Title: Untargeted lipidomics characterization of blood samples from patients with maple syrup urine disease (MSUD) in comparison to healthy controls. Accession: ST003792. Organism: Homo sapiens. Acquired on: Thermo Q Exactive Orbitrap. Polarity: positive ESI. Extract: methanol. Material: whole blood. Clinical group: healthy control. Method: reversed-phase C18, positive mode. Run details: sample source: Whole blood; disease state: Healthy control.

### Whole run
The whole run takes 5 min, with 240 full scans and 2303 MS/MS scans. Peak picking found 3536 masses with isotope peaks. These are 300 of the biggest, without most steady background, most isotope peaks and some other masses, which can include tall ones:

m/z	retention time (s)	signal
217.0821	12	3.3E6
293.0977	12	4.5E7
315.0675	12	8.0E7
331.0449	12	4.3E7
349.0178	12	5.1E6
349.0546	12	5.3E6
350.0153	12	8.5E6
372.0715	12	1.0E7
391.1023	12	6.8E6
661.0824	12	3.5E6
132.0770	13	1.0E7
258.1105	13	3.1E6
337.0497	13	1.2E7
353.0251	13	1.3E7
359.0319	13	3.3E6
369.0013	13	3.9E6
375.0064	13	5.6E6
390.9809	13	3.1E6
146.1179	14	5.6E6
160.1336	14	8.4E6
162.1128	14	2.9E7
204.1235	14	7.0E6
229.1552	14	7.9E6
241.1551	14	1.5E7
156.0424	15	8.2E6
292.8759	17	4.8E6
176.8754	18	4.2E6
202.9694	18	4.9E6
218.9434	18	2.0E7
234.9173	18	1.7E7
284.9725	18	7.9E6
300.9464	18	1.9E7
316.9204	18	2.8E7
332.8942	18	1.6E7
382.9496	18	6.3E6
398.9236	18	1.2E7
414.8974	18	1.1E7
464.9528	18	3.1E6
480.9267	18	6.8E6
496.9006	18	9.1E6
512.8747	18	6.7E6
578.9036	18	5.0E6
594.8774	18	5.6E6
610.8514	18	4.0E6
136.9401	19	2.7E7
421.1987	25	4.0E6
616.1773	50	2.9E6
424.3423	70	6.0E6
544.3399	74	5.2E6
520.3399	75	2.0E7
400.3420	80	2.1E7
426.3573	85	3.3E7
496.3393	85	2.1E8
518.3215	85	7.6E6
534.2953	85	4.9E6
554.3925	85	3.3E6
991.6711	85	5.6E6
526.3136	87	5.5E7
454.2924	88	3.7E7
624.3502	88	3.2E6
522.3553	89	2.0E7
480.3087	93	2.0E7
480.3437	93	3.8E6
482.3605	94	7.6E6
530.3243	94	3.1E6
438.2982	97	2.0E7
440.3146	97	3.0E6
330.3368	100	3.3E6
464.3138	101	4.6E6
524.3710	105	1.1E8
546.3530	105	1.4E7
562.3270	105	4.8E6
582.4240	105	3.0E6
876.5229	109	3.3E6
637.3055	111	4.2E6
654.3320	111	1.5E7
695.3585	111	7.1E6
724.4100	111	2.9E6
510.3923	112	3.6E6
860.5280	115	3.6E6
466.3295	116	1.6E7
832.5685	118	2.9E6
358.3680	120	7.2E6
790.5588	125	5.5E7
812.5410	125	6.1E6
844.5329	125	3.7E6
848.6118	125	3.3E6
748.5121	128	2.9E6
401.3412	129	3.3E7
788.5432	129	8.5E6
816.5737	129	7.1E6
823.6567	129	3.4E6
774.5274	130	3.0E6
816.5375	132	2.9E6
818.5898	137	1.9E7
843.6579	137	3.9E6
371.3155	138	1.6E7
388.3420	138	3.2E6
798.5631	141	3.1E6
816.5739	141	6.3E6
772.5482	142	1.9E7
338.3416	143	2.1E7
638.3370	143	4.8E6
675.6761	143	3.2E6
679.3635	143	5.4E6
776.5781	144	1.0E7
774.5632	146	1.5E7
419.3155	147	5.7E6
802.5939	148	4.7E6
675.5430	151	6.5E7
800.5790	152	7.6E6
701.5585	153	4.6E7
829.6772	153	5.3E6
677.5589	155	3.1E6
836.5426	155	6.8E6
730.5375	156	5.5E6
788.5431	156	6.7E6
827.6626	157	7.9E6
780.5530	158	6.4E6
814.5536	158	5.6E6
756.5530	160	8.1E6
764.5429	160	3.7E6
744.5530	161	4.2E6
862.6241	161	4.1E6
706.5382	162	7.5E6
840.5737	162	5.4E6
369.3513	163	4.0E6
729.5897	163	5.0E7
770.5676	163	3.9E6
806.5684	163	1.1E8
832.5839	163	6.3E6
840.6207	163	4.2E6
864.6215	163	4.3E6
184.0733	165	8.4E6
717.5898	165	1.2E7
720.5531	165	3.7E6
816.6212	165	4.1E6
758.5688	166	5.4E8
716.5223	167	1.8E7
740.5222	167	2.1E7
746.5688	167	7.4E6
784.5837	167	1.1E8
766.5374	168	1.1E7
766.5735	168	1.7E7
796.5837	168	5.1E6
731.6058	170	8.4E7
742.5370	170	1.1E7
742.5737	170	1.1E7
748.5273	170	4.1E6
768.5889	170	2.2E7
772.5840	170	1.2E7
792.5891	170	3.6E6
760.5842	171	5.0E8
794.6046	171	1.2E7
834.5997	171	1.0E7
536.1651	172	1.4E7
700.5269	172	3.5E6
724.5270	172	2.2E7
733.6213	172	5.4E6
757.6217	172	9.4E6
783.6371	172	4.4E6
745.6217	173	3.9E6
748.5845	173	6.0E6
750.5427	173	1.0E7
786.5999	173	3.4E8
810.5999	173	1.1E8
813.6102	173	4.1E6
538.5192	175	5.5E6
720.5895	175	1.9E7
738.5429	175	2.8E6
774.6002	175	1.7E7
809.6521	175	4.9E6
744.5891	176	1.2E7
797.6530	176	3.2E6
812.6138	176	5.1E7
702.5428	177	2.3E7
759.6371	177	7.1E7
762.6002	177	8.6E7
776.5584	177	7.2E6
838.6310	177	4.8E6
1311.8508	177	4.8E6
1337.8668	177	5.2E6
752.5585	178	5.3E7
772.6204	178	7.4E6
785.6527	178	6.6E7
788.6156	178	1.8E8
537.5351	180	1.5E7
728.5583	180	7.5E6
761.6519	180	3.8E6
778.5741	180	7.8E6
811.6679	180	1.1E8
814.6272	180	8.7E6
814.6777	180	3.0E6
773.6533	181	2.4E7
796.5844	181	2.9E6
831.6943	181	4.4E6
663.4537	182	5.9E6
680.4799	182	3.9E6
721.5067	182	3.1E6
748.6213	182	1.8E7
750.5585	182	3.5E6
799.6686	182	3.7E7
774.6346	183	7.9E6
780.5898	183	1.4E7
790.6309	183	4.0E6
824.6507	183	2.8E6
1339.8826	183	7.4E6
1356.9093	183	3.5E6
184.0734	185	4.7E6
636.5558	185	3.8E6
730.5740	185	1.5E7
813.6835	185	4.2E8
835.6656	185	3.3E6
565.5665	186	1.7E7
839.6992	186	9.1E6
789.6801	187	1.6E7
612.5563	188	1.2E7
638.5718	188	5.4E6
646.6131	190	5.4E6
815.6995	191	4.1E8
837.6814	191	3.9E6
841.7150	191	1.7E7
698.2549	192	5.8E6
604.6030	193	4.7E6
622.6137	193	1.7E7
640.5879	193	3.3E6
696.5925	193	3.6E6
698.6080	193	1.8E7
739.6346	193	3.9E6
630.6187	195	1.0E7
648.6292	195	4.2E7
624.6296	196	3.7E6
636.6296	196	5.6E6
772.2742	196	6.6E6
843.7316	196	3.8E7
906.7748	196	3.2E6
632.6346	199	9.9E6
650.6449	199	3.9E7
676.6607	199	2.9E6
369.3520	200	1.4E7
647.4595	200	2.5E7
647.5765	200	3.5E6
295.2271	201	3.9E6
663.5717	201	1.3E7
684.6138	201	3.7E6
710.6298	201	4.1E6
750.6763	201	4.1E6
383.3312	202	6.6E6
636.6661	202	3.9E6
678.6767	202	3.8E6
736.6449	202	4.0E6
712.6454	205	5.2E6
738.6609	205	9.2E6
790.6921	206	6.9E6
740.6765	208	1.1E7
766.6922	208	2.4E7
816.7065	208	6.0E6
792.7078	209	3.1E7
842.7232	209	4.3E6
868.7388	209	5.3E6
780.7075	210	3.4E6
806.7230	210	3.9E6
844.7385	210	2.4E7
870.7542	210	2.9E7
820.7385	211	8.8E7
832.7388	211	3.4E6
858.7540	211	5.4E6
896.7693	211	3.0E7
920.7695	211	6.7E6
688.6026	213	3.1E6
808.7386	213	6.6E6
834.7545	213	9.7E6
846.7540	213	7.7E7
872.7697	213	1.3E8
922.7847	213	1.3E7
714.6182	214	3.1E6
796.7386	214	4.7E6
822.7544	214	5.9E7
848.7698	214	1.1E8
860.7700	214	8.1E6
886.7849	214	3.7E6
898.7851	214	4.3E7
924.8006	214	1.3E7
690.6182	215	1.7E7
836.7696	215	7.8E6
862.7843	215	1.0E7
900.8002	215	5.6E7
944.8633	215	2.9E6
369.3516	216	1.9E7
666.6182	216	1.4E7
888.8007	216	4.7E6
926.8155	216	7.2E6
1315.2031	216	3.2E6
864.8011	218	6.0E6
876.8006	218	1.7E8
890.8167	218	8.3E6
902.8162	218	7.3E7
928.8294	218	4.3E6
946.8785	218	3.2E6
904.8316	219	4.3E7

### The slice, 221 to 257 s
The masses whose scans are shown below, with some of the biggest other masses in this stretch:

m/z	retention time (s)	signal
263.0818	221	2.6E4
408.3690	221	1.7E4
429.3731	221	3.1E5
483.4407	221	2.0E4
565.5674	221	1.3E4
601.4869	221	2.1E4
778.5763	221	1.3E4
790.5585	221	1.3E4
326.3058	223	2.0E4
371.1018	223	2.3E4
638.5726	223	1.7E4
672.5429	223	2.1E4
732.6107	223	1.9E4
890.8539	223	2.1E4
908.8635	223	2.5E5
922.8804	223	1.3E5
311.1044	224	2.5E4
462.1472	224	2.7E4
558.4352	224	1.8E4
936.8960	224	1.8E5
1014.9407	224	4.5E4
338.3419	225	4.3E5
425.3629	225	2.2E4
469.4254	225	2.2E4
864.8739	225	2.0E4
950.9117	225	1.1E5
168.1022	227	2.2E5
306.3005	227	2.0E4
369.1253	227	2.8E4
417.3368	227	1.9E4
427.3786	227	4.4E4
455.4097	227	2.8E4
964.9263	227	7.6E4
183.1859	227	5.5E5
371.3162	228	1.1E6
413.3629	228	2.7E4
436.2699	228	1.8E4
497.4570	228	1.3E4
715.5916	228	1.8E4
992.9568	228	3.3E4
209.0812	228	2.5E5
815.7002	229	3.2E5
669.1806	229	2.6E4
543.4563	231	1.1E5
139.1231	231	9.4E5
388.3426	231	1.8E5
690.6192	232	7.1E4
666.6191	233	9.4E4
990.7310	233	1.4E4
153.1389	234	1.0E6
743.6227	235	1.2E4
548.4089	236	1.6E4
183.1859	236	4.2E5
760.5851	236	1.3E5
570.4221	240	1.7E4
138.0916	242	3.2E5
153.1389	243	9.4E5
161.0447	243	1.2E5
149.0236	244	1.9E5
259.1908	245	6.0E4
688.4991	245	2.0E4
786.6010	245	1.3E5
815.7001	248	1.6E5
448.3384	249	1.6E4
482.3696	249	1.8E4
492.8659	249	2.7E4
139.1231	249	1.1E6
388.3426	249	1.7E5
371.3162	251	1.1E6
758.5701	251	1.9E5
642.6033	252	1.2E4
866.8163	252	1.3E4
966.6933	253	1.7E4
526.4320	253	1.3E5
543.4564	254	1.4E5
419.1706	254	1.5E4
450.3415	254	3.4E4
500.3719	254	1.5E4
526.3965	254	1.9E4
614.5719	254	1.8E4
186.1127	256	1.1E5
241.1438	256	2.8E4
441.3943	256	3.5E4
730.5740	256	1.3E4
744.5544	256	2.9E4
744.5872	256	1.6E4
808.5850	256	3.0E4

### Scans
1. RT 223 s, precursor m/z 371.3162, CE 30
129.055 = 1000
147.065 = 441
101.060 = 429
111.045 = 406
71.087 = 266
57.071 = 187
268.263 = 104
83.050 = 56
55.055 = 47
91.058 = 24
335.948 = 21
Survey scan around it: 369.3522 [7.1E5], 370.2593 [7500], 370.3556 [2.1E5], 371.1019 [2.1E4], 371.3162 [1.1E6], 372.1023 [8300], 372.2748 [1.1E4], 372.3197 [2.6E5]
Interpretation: Fragment formulas: 147.065 C6H11O4+, 129.055 C6H9O3+, 111.045 C6H7O2+, 101.060 C5H9O2+. Di(2-ethylhexyl) adipate, C22H42O4, [M+H]+, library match (level 2). SMILES CCCCC(CC)COC(=O)CCCCC(=O)OCC(CC)CCCC

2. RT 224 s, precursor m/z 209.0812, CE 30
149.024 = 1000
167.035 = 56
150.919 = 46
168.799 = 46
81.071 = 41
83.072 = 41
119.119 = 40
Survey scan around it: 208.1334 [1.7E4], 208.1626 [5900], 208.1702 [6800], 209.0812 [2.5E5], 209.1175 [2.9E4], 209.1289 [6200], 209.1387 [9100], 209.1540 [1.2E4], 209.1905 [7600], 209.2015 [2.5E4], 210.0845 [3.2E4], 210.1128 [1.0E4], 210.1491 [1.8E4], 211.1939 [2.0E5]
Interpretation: Assigned ions: 167.035 C8H7O4+, 149.024 C8H5O3+, 81.071 C6H9+. Ion C11H13O4+, likely [M+H]+ of C11H12O4; structure open.
Structure candidates for C11H12O4 [M+H]+, most likely first: 2-propoxycarbonylbenzoic acid, CCCOC(=O)c1ccccc1C(=O)O: 20% | other: 80%

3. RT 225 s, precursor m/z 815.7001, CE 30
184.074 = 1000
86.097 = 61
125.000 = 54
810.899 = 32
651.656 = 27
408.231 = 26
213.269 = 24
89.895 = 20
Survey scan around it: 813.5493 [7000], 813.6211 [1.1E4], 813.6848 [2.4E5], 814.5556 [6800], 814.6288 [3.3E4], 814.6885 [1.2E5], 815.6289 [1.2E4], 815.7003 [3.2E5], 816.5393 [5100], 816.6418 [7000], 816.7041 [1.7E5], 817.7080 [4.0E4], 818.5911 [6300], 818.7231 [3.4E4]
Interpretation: Fragment formulas: 125.000 C2H6O4P+, 86.097 C5H12N+. Lipid: SM 42:1;O2 (C47H95N2O6P, [M+H]+). Sum composition; the individual chains are not resolved.

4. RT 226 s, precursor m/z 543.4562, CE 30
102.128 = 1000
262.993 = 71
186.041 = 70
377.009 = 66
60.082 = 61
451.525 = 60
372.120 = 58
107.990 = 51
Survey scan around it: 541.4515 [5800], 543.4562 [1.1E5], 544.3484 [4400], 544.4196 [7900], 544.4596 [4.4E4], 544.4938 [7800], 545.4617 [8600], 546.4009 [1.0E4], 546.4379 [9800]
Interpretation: The ion is C27H63N2O8+. This ion alone may not settle the call.

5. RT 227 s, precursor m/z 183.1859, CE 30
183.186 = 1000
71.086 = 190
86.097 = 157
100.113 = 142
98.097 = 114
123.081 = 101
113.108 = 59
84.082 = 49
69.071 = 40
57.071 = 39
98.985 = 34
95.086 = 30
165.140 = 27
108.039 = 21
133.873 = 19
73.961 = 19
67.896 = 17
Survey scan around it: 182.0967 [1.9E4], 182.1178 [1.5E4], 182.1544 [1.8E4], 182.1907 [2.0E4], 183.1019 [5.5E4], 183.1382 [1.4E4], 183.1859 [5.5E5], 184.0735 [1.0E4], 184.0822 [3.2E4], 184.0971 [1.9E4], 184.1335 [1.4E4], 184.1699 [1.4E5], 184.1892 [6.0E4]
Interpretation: Assigned ions: 100.113 C6H14N+, 98.097 C6H12N+, 86.097 C5H12N+, 71.086 C5H11+. The ion is C11H23N2+.
Structure candidates for C11H22N2 [M+H]+, most likely first: N,N'-dipentylmethanediimine, CCCCCN=C=NCCCCC: 10% | other: 90%

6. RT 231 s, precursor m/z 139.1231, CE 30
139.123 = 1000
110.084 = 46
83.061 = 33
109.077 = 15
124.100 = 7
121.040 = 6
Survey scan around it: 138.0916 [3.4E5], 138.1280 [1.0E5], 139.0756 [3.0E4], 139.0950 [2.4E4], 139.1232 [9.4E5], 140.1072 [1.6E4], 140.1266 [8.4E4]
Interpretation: Assigned ions: 109.077 C6H9N2+, 83.061 C4H7N2+. Ion C8H15N2+, likely [M+H]+ of C8H14N2; structure open.

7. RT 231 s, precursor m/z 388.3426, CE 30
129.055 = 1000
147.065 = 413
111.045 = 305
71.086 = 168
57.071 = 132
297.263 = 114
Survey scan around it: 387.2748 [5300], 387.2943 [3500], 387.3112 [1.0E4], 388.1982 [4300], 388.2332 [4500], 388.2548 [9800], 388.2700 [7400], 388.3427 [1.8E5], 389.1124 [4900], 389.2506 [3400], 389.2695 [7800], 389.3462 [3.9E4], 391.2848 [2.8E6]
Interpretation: Fragment formulas: 147.065 C6H11O4+, 129.055 C6H9O3+, 111.045 C6H7O2+, 71.086 C5H11+, 57.071 C4H9+. Best structure, with high confidence: Di(2-ethylhexyl) adipate, CCCCC(CC)COC(=O)CCCCC(=O)OCC(CC)CCCC (C22H42O4, [M+NH4]+). Class: Fatty Acyls.
Structure candidates for C22H42O4 [M+NH4]+, most likely first: Di(2-ethylhexyl) adipate, CCCCC(CC)COC(=O)CCCCC(=O)OCC(CC)CCCC: 92% | other: 8%

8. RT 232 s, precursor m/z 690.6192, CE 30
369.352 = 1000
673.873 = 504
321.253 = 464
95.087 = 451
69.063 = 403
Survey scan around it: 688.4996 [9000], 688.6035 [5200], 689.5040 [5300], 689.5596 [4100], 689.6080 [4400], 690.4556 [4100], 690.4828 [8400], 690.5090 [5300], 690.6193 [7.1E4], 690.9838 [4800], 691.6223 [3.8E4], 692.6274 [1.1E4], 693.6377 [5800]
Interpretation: Lipid: CE 20:4 (C47H76O2, [M+NH4]+).

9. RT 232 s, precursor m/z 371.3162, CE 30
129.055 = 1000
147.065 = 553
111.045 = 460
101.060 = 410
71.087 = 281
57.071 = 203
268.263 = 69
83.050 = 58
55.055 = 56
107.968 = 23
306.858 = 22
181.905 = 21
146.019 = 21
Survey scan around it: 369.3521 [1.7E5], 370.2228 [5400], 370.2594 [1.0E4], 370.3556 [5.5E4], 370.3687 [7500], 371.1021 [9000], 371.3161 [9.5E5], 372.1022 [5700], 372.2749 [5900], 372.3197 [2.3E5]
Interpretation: Di(2-ethylhexyl) adipate, C22H42O4, [M+H]+, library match (level 2). SMILES O=C(CCCCC(=O)OCC(CC)CCCC)OCC(CC)CCCC A positional isomer or stereoisomer could give the same spectrum.

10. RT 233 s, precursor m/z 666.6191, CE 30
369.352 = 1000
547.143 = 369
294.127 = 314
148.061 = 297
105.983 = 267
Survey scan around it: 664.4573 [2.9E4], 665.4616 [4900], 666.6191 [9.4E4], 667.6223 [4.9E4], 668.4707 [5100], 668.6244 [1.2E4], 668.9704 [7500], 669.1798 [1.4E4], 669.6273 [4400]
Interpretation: CE 18:2, C45H76O2, [M+NH4]+; cholesteryl ester by its class-specific fragments.

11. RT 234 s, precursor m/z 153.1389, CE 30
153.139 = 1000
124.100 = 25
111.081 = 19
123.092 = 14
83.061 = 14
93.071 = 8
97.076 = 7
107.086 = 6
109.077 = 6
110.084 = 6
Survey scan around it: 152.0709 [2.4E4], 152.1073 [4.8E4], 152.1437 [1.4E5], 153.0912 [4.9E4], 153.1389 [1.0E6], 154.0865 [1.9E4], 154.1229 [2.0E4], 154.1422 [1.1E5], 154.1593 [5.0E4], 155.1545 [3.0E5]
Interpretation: Peaks explained: 123.092 C7H11N2+, 83.061 C4H7N2+. The ion is C9H17N2+.

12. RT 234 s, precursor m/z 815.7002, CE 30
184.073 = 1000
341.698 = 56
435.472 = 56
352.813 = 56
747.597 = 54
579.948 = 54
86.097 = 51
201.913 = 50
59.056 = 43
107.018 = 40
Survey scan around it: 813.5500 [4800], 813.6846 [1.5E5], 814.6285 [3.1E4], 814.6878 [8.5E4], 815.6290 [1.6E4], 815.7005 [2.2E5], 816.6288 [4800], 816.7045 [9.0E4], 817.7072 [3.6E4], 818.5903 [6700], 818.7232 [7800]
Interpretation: Assigned ions: 435.472 C29H59N2+, 86.097 C5H12N+. sphingomyelin; SM 42:1;O2; C47H95N2O6P; [M+H]+.

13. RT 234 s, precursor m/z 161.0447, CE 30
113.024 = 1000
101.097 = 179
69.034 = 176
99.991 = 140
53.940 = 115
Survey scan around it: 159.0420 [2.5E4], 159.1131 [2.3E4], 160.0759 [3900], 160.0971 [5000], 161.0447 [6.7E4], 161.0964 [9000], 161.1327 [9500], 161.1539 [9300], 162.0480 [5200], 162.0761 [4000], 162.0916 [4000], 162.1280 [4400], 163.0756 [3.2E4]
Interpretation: Assigned product ions: 113.024 C5H5O3+, 69.034 C4H5O+. The ion is C6H9O5+.

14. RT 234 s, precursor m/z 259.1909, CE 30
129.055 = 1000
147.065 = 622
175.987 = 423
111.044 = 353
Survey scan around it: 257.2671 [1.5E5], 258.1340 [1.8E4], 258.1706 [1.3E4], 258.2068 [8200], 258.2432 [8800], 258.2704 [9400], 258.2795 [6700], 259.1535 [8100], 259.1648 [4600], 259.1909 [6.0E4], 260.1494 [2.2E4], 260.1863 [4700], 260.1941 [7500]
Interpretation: Assigned ions: 147.065 C6H11O4+, 129.055 C6H9O3+, 111.044 C6H7O2+. Ion C14H27O4+, likely [M+H]+ of C14H26O4; structure open.
Structure candidates for C14H26O4 [M+H]+, most likely first: Diisobutyl adipate, CC(C)COC(=O)CCCCC(=O)OCC(C)C: 16% | dibutyladipate, CCCCOC(=O)CCCCC(=O)OCCCC: 10% | Mono(2-ethylhexyl) adipate, CCCCC(CC)COC(=O)CCCCC(=O)O: 7% | other: 67%

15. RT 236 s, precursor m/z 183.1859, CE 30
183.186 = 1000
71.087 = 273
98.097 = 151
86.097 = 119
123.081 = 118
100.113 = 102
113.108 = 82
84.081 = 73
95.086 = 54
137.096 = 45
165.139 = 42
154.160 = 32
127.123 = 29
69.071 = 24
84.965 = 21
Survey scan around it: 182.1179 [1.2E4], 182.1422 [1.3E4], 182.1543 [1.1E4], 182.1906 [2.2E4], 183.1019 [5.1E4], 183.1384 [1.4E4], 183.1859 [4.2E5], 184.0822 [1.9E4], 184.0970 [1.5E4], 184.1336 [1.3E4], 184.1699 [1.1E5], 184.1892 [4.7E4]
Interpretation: Assigned ions: 113.108 C6H13N2+, 100.113 C6H14N+, 98.097 C6H12N+, 86.097 C5H12N+, 84.081 C5H10N+, 71.087 C5H11+. The ion is C11H23N2+.
Structure candidates for C11H22N2 [M+H]+, most likely first: N,N'-dipentylmethanediimine, CCCCCN=C=NCCCCC: 10% | other: 90%

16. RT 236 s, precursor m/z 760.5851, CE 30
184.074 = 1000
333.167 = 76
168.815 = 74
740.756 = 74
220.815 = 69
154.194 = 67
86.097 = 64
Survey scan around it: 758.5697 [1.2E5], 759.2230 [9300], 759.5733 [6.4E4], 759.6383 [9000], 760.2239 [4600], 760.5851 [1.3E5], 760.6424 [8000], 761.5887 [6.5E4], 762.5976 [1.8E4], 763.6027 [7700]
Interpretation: Peaks explained: 184.074 C5H15NO4P+, 86.097 C5H12N+. Fragments are those of a phosphatidylcholine. Mass fits PC 34:1, C42H82NO8P, as [M+H]+.

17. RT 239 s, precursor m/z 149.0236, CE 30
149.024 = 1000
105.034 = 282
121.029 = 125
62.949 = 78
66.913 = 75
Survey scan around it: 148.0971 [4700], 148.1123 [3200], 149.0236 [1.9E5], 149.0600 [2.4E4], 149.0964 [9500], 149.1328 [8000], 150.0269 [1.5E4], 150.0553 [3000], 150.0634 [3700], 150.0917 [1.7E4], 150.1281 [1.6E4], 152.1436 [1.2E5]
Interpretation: Fragment formulas: 121.029 C7H5O2+, 105.034 C7H5O+. The ion is C8H5O3+. May be an in-source fragment.

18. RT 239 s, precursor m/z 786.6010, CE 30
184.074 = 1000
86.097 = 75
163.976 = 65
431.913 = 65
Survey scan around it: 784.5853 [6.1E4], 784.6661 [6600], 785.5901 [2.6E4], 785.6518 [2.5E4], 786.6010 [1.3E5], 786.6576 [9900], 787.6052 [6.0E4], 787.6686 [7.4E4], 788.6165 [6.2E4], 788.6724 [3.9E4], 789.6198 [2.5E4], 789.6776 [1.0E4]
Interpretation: Fragment formulas: 184.074 C5H15NO4P+, 86.097 C5H12N+. The ion is C44H85NO8P+.

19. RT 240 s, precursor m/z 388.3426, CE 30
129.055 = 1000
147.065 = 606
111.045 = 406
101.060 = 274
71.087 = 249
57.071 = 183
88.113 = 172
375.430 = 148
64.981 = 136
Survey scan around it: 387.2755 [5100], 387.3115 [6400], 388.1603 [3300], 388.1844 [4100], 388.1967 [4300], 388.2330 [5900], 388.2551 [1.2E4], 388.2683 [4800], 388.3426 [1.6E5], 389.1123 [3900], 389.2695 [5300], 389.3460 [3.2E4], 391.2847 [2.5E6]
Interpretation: Assigned product ions: 147.065 C6H11O4+, 129.055 C6H9O3+, 111.045 C6H7O2+, 101.060 C5H9O2+, 71.087 C5H11+, 57.071 C4H9+. Best structure, with high confidence: Di(2-ethylhexyl) adipate, CCCCC(CC)COC(=O)CCCCC(=O)OCC(CC)CCCC (C22H42O4, [M+NH4]+).
Structure candidates for C22H42O4 [M+NH4]+, most likely first: Di(2-ethylhexyl) adipate, CCCCC(CC)COC(=O)CCCCC(=O)OCC(CC)CCCC: 92% | other: 8%

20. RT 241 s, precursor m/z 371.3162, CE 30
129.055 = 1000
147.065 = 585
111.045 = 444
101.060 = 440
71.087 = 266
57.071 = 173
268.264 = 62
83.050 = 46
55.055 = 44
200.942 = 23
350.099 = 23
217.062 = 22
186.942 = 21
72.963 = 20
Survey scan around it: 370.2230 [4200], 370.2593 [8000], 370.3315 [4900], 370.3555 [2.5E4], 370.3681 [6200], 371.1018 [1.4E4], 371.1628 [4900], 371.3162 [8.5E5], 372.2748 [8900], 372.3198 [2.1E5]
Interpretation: Assigned product ions: 147.065 C6H11O4+, 129.055 C6H9O3+. C22H42O4, seen as [M+H]+. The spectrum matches Di(2-ethylhexyl) adipate, CCCCC(CC)COC(=O)CCCCC(=O)OCC(CC)CCCC (MSI level 2).

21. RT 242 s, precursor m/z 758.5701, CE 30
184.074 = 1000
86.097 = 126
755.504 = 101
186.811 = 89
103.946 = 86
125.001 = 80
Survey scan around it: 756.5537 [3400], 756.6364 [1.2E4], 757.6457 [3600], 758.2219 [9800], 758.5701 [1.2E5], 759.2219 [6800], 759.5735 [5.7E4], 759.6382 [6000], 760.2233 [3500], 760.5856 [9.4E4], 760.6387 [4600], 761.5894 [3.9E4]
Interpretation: Assigned ions: 184.074 C5H15NO4P+, 86.097 C5H12N+. phosphatidylcholine; PC 34:2; C42H80NO8P; [M+H]+.

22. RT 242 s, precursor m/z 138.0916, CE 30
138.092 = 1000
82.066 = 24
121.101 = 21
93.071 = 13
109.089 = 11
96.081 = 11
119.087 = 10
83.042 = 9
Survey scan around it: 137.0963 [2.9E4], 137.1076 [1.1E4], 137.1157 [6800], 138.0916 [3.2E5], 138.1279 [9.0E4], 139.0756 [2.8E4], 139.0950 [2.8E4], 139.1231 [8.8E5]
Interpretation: Fragment formulas: 96.081 C6H10N+, 93.071 C7H9+, 82.066 C5H8N+. The ion is C8H12NO+.

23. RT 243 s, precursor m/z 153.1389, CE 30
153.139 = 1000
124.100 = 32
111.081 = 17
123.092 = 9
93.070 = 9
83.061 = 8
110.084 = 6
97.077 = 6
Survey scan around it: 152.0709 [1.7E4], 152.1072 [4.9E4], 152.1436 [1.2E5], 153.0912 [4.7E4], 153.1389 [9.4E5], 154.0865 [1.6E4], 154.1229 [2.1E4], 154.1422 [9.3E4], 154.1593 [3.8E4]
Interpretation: Fragments: 123.092 C7H11N2+, 97.077 C5H9N2+, 93.070 C7H9+, 83.061 C4H7N2+. The ion is C9H17N2+.

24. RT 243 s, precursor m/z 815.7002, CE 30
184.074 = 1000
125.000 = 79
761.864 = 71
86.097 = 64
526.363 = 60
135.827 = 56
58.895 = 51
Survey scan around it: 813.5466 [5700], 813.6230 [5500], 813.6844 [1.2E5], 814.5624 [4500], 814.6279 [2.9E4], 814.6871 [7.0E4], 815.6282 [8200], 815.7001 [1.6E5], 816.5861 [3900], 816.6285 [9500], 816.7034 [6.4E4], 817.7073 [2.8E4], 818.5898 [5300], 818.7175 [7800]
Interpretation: Peaks explained: 184.074 C5H15NO4P+, 125.000 C2H6O4P+, 86.097 C5H12N+. Level 3: SM 42:1;O2 | C47H95N2O6P | [M+H]+.

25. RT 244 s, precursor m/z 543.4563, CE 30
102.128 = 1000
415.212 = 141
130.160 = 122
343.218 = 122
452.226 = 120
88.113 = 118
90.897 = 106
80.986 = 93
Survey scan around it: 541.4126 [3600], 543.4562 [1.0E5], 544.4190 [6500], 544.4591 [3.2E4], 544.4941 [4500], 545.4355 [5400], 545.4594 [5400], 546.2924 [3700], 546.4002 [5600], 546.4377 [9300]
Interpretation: The ion is C27H63N2O8+. This ion alone may not settle the call.

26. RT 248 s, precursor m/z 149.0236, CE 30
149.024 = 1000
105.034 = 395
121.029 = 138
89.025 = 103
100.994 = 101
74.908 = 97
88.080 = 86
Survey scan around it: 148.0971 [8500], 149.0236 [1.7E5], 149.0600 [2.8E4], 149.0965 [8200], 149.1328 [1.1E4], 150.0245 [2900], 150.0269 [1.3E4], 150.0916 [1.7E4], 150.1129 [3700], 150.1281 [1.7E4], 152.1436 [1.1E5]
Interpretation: Assigned product ions: 121.029 C7H5O2+, 105.034 C7H5O+. The ion is C8H5O3+. May be an in-source fragment.

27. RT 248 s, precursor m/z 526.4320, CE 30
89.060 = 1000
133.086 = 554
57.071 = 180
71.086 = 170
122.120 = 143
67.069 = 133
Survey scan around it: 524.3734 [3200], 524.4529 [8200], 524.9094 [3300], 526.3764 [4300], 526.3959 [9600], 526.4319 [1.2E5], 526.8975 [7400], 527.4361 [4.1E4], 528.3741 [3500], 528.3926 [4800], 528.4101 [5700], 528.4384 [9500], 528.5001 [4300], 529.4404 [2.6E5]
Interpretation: Fragments: 71.086 C5H11+, 57.071 C4H9+. Ion C27H60NO8+, likely [M+NH4]+ of C27H56O8; structure open.
Structure candidates for C27H56O8 [M+NH4]+, most likely first: CCCCCCCCCCCCCOCCOCCOCCOCCOCCOCCOCCO: 62% | CC(C)CCCCCCCCCCOCCOCCOCCOCCOCCOCCOCCO: 4% | other: 34%

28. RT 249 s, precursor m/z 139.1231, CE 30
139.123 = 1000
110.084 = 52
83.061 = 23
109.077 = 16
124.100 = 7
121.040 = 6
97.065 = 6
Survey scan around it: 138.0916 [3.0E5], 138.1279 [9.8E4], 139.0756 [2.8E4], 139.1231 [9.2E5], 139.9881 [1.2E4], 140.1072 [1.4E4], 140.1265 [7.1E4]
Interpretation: Fragment formulas: 109.077 C6H9N2+, 83.061 C4H7N2+. Ion C8H15N2+, likely [M+H]+ of C8H14N2; structure open.

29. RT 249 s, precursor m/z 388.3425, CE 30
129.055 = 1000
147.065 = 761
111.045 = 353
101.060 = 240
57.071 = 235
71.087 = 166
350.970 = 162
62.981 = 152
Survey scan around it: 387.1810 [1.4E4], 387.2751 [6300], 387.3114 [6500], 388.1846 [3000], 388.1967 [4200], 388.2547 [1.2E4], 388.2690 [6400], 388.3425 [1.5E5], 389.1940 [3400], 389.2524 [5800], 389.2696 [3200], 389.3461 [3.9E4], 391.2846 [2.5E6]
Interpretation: Fragments: 129.055 C6H9O3+, 111.045 C6H7O2+. Best structure, with high confidence: Di(2-ethylhexyl) adipate, CCCCC(CC)COC(=O)CCCCC(=O)OCC(CC)CCCC (C22H42O4, [M+NH4]+).
Structure candidates for C22H42O4 [M+NH4]+, most likely first: Di(2-ethylhexyl) adipate, CCCCC(CC)COC(=O)CCCCC(=O)OCC(CC)CCCC: 93% | other: 7%

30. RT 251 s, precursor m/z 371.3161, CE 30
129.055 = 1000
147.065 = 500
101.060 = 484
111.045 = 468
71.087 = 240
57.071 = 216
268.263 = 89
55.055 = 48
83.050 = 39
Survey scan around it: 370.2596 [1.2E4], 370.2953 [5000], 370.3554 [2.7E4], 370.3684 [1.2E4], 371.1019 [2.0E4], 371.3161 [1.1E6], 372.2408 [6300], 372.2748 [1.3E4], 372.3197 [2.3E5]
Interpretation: Assigned product ions: 147.065 C6H11O4+, 129.055 C6H9O3+, 101.060 C5H9O2+. Di(2-ethylhexyl) adipate, C22H42O4, [M+H]+, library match (level 2). SMILES CCCCC(CC)COC(=O)CCCCC(=O)OCC(CC)CCCC No standard was run, so an isomer is possible.

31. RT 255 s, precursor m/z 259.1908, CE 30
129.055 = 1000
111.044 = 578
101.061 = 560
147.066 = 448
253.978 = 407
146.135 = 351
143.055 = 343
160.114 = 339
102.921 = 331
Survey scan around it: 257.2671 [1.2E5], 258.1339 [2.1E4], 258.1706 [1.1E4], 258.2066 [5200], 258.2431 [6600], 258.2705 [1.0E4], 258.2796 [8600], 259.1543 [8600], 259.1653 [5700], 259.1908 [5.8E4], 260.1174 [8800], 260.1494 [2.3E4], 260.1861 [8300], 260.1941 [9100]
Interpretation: Fragments: 147.066 C6H11O4+, 129.055 C6H9O3+, 111.044 C6H7O2+, 101.061 C5H9O2+. Ion C14H27O4+, likely [M+H]+ of C14H26O4; structure open. Class: Fatty Acyls.
Structure candidates for C14H26O4 [M+H]+, most likely first: Diisobutyl adipate, CC(C)COC(=O)CCCCC(=O)OCC(C)C: 29% | dibutyladipate, CCCCOC(=O)CCCCC(=O)OCCCC: 7% | Mono(2-ethylhexyl) adipate, CCCCC(CC)COC(=O)CCCCC(=O)O: 5% | other: 59%

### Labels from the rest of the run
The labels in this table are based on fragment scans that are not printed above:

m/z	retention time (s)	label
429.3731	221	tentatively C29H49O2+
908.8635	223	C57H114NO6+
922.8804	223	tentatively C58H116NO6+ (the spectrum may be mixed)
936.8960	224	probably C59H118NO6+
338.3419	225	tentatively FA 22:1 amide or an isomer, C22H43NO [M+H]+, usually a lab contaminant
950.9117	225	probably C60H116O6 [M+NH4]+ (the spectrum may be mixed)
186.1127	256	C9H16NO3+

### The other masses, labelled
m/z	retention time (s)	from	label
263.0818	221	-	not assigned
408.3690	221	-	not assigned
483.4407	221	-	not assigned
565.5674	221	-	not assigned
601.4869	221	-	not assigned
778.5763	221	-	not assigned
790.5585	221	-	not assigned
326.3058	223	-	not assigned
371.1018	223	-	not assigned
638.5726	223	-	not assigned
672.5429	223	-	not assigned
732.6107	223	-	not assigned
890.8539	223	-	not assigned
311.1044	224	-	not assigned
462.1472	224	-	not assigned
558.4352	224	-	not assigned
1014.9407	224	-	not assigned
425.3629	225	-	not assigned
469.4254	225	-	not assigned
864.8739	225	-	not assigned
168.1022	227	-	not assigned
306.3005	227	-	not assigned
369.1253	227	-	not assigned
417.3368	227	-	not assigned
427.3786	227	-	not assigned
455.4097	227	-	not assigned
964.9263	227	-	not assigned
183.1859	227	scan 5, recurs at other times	C11H23N2+ (perhaps background, or a peak's tail)
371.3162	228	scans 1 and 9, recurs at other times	putatively Di(2-ethylhexyl) adipate, C22H42O4 [M+H]+, usually a lab contaminant (perhaps background, or a peak's tail)
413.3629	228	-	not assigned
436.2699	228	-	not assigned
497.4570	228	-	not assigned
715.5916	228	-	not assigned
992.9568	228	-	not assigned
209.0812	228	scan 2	probably C11H12O4 [M+H]+
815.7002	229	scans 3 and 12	SM 42:1;O2, C47H95N2O6P [M+H]+
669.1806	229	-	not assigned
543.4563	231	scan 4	probably C27H63N2O8+
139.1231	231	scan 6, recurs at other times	probably C8H14N2 [M+H]+ (perhaps background, or a peak's tail)
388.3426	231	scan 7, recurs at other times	Di(2-ethylhexyl) adipate, C22H42O4 [M+NH4]+, usually a lab contaminant (perhaps background, or a peak's tail)
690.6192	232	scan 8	CE 20:4, C47H76O2 [M+NH4]+
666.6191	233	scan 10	CE 18:2, C45H76O2 [M+NH4]+
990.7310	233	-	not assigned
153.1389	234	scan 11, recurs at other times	C9H17N2+ (perhaps background, or a peak's tail)
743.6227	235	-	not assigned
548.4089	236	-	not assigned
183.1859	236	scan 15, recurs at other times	C11H23N2+ (perhaps background, or a peak's tail)
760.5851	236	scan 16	PC 34:1, C42H82NO8P [M+H]+
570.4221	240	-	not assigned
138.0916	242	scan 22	C8H12NO+
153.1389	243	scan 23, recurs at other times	C9H17N2+ (perhaps background, or a peak's tail)
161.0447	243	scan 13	C6H9O5+
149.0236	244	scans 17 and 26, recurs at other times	C8H5O3+ (perhaps background, or a peak's tail)
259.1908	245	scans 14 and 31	probably C14H26O4 [M+H]+
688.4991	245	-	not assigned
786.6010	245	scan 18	C44H85NO8P+
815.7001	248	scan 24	SM 42:1;O2, C47H95N2O6P [M+H]+
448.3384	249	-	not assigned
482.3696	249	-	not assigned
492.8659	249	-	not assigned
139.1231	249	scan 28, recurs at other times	probably C8H14N2 [M+H]+ (perhaps background, or a peak's tail)
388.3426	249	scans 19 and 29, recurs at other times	Di(2-ethylhexyl) adipate, C22H42O4 [M+NH4]+, usually a lab contaminant (perhaps background, or a peak's tail)
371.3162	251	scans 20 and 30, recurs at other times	putatively Di(2-ethylhexyl) adipate, C22H42O4 [M+H]+, usually a lab contaminant (perhaps background, or a peak's tail)
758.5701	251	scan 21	PC 34:2, C42H80NO8P [M+H]+
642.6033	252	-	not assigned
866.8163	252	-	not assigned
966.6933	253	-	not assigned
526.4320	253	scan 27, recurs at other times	probably C27H56O8 [M+NH4]+ (perhaps background, or a peak's tail)
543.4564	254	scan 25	probably C27H63N2O8+
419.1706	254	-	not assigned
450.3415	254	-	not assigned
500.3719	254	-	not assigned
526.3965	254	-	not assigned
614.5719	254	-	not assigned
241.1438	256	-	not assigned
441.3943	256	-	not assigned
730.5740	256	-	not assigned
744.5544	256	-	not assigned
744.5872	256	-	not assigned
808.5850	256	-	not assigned